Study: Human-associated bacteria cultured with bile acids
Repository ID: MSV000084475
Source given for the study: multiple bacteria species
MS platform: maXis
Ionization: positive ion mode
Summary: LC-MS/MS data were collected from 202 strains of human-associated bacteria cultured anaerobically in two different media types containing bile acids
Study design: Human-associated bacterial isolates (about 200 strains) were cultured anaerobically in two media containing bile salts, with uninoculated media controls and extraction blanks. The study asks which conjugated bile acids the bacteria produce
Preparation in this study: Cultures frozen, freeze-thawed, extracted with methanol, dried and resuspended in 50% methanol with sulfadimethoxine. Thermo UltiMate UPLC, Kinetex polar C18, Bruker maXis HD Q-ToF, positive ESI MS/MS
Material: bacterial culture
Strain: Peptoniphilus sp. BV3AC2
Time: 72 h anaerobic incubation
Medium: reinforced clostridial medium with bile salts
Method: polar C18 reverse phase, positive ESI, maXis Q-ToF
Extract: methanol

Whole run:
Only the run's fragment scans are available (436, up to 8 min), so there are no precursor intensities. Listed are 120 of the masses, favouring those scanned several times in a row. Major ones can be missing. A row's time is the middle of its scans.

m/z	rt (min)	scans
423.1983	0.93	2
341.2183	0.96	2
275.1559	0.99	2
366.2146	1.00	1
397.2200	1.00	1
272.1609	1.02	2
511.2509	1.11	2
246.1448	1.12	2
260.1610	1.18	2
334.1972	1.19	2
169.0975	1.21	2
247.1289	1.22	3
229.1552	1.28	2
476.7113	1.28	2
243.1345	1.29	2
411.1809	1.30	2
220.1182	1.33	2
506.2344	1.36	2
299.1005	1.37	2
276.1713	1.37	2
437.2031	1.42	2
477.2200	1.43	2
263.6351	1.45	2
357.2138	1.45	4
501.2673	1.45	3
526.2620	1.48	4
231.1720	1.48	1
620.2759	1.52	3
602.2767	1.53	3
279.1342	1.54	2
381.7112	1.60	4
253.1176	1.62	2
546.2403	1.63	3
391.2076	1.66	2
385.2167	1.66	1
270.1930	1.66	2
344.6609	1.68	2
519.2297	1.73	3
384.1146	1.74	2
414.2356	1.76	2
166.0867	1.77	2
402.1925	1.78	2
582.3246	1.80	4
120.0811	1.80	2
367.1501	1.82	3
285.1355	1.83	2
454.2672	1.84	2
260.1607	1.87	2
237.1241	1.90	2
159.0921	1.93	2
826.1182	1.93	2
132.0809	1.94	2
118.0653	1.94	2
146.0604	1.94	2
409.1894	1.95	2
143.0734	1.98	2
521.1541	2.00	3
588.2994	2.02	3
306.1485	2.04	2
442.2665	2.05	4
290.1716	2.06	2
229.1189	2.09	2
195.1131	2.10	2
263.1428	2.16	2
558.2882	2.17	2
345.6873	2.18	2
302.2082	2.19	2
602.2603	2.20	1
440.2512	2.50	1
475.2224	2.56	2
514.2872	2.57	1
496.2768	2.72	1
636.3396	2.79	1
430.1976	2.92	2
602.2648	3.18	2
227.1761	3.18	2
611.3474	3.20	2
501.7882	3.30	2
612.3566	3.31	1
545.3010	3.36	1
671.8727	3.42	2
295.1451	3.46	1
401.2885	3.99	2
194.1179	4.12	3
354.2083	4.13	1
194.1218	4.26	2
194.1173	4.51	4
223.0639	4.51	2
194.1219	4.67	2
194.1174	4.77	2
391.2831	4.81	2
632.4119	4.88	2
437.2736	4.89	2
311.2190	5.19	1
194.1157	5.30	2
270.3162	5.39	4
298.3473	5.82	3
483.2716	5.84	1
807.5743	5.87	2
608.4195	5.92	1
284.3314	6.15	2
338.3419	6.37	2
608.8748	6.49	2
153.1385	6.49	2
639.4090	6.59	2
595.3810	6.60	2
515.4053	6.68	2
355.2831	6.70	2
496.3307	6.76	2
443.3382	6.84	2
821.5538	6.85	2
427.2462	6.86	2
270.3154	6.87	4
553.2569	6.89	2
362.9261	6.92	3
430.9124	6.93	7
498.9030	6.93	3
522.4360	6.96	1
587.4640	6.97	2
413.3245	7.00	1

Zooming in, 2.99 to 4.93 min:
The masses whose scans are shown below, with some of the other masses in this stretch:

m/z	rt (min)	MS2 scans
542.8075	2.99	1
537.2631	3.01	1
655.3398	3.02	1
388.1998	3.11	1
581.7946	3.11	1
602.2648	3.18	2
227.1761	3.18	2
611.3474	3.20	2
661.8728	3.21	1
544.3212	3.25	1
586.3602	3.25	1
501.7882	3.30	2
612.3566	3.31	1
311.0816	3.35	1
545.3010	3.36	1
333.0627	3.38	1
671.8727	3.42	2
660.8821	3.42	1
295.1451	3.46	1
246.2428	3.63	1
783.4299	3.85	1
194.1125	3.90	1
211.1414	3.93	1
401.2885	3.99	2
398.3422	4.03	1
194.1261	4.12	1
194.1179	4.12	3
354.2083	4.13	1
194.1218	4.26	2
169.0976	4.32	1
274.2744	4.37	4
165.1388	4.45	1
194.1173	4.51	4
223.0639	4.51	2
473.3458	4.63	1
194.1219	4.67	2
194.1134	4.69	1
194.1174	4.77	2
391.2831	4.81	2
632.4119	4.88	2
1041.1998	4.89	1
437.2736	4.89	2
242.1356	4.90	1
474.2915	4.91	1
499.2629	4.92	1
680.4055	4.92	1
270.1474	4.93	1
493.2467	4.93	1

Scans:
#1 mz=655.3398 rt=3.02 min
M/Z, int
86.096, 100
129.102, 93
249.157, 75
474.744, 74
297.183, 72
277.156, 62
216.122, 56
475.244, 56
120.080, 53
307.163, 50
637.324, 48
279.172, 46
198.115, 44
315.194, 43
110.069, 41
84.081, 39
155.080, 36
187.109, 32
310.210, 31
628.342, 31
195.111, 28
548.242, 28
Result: Small ions: 120.080 C8H10N+, 86.096 C5H12N+, 84.081 C5H10N+.

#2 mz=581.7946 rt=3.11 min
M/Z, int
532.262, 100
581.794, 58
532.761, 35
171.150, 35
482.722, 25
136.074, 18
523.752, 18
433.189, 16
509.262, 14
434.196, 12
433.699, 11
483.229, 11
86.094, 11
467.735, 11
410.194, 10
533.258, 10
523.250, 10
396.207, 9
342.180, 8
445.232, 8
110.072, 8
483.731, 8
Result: Small ions: 171.150 C9H19N2O+.

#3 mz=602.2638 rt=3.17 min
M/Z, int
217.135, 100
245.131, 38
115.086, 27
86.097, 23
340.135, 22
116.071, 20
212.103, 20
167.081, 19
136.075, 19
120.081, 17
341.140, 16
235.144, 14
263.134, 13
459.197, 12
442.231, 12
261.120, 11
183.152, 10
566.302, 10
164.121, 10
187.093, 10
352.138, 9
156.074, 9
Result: Likely formula C29H39N5O7S ([M+H]+, ion C29H40N5O7S+). A better scan would help confirm this. Confidence 0.88.
Annotated peaks:
86.097 C5H12N+
115.086 C5H11N2O+
116.071 C5H10NO2+
120.081 C8H10N+
136.075 C8H10NO+
164.121 C6H18N3S+
167.081 C8H11N2O2+
212.103 C9H14N3O3+
217.135 C13H17N2O+
235.144 C13H19N2O2+
245.131 C11H21N2O2S+
459.197 C24H31N2O5S+ (C5H9N3O2 lost)
Candidates for C29H39N5O7S [M+H]+, with the chance of each:
CSCCC(NC(=O)C1CCC(=O)N1)C(=O)N1CCCC1C(=O)NC(Cc1ccccc1)C(=O)N1CCCC1C(=O)O (in silico) 0.18
none of these 0.82

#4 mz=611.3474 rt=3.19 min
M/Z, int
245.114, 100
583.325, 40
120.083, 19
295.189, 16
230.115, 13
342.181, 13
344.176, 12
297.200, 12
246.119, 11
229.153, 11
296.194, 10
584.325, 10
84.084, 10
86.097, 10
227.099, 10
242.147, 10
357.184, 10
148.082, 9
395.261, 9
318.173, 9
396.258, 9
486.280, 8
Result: Small ions: 86.097 C5H12N+.

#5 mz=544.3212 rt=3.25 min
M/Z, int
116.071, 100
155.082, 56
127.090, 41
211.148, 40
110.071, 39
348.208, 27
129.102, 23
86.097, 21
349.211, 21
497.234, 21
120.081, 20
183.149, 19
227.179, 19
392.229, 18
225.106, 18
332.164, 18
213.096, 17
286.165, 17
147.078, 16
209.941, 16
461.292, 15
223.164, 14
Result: Small ions: 120.081 C8H10N+, 116.071 C5H10NO2+, 110.071 C5H8N3+, 86.097 C5H12N+.

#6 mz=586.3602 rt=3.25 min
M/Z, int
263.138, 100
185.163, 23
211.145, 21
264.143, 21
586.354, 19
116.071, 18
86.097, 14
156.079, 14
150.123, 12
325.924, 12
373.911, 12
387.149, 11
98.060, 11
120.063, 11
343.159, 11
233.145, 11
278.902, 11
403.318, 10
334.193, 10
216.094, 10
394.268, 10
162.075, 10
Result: Small ions: 150.123 C5H16N3O2+, 116.071 C5H10NO2+, 98.060 C5H8NO+, 86.097 C5H12N+.

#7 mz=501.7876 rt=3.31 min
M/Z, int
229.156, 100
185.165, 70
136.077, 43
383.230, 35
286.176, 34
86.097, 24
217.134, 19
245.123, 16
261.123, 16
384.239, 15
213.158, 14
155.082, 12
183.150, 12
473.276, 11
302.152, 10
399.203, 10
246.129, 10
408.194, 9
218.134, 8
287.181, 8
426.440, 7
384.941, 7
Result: Small ions: 86.097 C5H12N+.

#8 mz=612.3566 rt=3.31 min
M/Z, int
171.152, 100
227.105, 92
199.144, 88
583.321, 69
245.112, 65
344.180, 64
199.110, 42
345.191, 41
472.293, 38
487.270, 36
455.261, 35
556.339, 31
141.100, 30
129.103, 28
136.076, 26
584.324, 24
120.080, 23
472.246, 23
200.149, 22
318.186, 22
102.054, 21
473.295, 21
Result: Small ions: 136.076 C8H10NO+, 120.080 C8H10N+, 102.054 C4H8NO2+.

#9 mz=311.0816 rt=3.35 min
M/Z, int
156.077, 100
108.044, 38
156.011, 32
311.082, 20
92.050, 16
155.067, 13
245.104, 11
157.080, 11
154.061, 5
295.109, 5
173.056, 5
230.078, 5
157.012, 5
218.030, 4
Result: [M+H]+ of C12H14N4O4S, probably Sulfadimethoxine, COc1cc(NS(=O)(=O)c2ccc(N)cc2)nc(OC)n1. Confidence 0.77. Class: Benzene and substituted derivatives.
Annotated peaks:
92.050 C6H6N+ (piece *c1ccc(N)cc1)
108.044 C6H6NO+
154.061 C6H8N3O2+ (piece *Nc1cc(OC)nc(OC)n1)
156.011 C6H6NO2S+ (piece *S(=O)(=O)c1ccc(N)cc1)
156.077 C6H10N3O2+ (piece *Nc1cc(OC)nc(OC)n1)
173.056 C6H9N2O4+ (C6H6N2S lost)
245.104 C12H13N4O2+ (H2O2S lost)
311.082 precursor
Candidates for C12H14N4O4S [M+H]+, with the chance of each:
Sulfadimethoxine, COc1cc(NS(=O)(=O)c2ccc(N)cc2)nc(OC)n1 0.77
sulphamoprine, COc1cc(OC)nc(NS(=O)(=O)c2ccc(N)cc2)n1 0.09
Sulfadoxine, COc1ncnc(NS(=O)(=O)c2ccc(N)cc2)c1OC 0.05
none of these 0.09

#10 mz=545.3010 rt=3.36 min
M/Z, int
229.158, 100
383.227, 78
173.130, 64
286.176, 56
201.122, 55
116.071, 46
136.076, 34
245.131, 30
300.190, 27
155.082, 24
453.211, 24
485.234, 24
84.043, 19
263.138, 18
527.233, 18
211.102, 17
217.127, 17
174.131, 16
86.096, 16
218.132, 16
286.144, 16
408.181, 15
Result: Small ions: 136.076 C8H10NO+, 116.071 C5H10NO2+, 86.096 C5H12N+.

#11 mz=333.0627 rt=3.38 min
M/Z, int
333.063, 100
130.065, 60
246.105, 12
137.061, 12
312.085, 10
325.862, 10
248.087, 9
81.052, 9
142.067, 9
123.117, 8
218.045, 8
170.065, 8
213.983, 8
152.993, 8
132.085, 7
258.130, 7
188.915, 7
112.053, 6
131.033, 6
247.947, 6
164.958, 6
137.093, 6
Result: Comes out with scan 9, and the two masses fit one molecule, C12H14N4O4S, as [M+H]+ there and [M+Na]+ here. Going by this scan only: Tentatively Sulfadoxine, COc1ncnc(NS(=O)(=O)c2ccc(N)cc2)c1OC (C12H14N4O4S, [M+Na]+). This ion alone may not settle the call. Confidence 0.51.
Annotated peaks:
130.065 C9H8N+
131.033 C4H4N4Na+
137.061 C8H9O2+ (C4H5N4NaO2S lost)
248.087 C9H13N4NaO3+•
333.063 precursor

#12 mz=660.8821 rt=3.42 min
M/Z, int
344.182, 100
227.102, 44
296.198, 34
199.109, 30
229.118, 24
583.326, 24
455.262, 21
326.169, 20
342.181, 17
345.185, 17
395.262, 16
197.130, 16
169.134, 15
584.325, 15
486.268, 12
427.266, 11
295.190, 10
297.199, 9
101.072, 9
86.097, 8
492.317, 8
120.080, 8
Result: Small ions: 120.080 C8H10N+, 86.097 C5H12N+.

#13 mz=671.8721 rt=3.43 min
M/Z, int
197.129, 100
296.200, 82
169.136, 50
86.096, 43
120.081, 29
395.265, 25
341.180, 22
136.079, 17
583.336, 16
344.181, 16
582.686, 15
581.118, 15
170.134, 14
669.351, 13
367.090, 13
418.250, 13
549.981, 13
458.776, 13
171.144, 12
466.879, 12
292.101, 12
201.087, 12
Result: Small ions: 120.081 C8H10N+, 86.096 C5H12N+.

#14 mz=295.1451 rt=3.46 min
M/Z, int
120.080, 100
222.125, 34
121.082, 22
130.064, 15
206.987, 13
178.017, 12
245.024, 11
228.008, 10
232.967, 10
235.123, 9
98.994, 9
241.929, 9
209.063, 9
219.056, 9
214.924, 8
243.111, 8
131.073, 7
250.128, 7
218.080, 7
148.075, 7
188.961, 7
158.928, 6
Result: Likely formula C18H18N2O2 ([M+H]+, ion C18H19N2O2+). A better scan would help confirm this. Confidence 0.73.
Annotated peaks:
120.080 C8H10N+ (C10H9NO2 lost)
148.075 C9H10NO+ (C9H9NO lost)
235.123 C16H15N2+ (C2H4O2 lost)

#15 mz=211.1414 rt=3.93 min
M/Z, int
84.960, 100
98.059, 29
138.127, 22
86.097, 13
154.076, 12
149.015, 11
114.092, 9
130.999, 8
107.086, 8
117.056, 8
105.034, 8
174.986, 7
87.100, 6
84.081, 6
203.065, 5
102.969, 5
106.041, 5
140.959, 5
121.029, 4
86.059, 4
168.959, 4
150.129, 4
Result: Small ions: 138.127 C9H16N+, 84.081 C5H10N+.

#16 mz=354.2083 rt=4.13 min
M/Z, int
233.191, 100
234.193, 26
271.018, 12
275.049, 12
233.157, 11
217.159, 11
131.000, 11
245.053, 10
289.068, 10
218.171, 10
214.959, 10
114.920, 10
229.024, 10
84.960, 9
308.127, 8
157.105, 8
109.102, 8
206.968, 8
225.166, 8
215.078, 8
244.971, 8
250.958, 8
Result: Best ion formula, uncertain: C22H28NO3+. A better scan would help confirm this. Confidence 0.69.
Annotated peaks:
109.102 C8H13+
217.159 C15H21O+ (C7H7NO2 lost)
233.191 C16H25O+ (C6H3NO2 lost)

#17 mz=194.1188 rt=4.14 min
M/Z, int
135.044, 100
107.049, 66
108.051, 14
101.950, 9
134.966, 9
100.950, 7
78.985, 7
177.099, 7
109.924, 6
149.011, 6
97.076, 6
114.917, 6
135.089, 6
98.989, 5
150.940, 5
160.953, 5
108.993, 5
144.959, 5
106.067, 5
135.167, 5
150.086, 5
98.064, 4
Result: Ion formula C11H16NO2+; adduct and structure open. A better scan would help confirm this. Confidence 0.97.
Annotated peaks:
107.049 C7H7O+ (C4H9NO lost)
135.044 C8H7O2+ (C3H9N lost)

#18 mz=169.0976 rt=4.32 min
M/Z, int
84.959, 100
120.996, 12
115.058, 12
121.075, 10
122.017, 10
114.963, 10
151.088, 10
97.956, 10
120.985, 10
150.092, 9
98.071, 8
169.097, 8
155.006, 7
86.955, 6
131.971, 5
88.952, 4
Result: Best ion formula, uncertain: C8H13N2O2+. A better scan would help confirm this. Some main peaks are unassigned, so the spectrum may be mixed.

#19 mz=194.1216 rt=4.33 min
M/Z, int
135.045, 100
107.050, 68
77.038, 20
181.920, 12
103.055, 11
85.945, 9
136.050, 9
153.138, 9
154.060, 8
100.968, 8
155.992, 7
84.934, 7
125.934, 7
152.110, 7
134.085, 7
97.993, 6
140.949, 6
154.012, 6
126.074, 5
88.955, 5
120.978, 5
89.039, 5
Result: Unknown.

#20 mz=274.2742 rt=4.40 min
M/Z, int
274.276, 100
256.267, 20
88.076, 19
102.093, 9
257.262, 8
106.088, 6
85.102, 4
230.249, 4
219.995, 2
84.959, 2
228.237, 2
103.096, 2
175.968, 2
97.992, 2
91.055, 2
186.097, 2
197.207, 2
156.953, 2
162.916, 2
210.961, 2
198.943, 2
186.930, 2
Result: Small ions: 88.076 C4H10NO+.

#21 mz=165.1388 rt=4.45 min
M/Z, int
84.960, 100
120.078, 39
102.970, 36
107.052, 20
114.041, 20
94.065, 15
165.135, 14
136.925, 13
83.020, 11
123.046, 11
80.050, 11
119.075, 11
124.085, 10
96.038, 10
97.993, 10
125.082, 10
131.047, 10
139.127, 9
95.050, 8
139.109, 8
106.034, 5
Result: Best ion formula, uncertain: C10H17N2+. This spectrum alone may not be enough to confirm it. Some main peaks are unassigned, so the spectrum may be mixed.

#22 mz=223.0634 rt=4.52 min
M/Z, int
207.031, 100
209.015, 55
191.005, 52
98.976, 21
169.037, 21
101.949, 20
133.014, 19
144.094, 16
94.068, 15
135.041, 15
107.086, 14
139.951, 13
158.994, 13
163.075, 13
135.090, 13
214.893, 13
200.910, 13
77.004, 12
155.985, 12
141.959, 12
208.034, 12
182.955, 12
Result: Best ion formula, uncertain: C9H19S3+. A better scan would help confirm this. Some main peaks are unassigned, so the spectrum may be mixed.

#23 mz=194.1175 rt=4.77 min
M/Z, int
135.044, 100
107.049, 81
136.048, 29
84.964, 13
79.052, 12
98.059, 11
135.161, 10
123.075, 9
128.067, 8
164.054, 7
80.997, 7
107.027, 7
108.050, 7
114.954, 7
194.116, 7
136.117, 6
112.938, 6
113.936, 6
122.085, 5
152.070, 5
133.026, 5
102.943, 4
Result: Ion formula C11H16NO2+; adduct and structure open. A better scan would help confirm this. Confidence 0.98.
Annotated peaks:
80.997 C4HO2+ (C7H15N lost)
98.059 C5H8NO+ (C6H8O lost)
107.049 C7H7O+ (C4H9NO lost)
135.044 C8H7O2+ (C3H9N lost)
152.070 C8H10NO2+ (C3H6 lost)
194.116 precursor
Candidates, with the chance of each:
(4-carboxyphenyl)methyl-trimethylazanium, C[N+](C)(C)Cc1ccc(C(=O)O)cc1 as [M]+ 0.13
2-phenyl-2-(trimethylazaniumyl)acetate, C[N+](C)(C)C(C(=O)[O-])c1ccccc1 as [M+H]+ 0.03
C[N+](C)(C)CC(=O)c1ccc(O)cc1 as [M]+ (in silico) 0.03
none of these 0.81

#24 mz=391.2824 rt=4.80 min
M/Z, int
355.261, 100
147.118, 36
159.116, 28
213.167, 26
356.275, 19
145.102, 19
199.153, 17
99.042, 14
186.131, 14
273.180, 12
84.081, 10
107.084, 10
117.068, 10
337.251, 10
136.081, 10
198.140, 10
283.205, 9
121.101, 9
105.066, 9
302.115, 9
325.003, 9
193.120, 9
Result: Losses from the precursor: 2 H2O to 355.261. Small ions: 147.118 C11H15+, 145.102 C11H13+, 121.101 C9H13+, 105.066 C3H9N2O2+, 84.081 C5H10N+.

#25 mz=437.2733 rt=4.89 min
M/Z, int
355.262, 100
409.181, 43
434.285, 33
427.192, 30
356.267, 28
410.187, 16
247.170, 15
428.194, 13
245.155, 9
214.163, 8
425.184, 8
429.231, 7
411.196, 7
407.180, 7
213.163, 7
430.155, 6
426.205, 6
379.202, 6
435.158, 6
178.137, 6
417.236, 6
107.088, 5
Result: Best ion formula, uncertain: C25H41O4S+. A better scan would help confirm this. Some main peaks are unassigned, so the spectrum may be mixed.

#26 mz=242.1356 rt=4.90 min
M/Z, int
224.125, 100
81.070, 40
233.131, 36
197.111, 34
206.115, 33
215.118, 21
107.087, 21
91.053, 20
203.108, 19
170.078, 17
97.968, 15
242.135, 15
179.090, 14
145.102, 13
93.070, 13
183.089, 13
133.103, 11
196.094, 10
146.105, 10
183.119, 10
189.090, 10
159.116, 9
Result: Losses from the precursor: H2O to 224.125, 2 H2O to 206.115, C2H6O to 196.094.

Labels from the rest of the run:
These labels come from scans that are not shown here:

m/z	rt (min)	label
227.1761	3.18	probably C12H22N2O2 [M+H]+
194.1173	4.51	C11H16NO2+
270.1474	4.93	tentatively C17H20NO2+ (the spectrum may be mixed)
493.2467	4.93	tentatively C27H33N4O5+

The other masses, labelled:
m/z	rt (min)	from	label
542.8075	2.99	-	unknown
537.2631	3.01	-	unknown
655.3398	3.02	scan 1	unknown
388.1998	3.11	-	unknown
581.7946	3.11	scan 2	unknown
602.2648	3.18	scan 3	probably C29H39N5O7S [M+H]+
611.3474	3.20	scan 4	unknown
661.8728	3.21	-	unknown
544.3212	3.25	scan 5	unknown
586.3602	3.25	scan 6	unknown
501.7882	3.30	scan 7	unknown
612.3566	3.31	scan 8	unknown
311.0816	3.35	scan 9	likely Sulfadimethoxine, C12H14N4O4S [M+H]+, often an added standard
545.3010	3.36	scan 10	unknown
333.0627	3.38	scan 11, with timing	tentatively Sulfadoxine, C12H14N4O4S [M+Na]+, often an added standard, though it may just be [M+Na]+ of the molecule that gives 311.0816 (likely Sulfadimethoxine), often an added standard
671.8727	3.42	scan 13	unknown
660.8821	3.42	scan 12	unknown
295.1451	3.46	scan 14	probably C18H18N2O2 [M+H]+
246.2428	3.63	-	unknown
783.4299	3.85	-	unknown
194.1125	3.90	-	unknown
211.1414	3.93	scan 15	unknown
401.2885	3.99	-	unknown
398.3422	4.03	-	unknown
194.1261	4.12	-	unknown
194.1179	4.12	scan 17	probably C11H16NO2+
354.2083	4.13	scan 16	tentatively C22H28NO3+
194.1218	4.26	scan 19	unknown
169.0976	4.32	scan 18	tentatively C8H13N2O2+ (the spectrum may be mixed)
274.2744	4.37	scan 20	unknown
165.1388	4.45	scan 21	tentatively C10H17N2+ (the spectrum may be mixed)
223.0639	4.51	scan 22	tentatively C9H19S3+ (the spectrum may be mixed)
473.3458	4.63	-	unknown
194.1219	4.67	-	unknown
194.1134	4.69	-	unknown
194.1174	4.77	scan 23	probably C11H16NO2+
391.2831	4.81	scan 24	unknown
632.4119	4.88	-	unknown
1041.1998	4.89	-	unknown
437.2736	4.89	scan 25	tentatively C25H41O4S+ (the spectrum may be mixed)
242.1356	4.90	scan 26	unknown
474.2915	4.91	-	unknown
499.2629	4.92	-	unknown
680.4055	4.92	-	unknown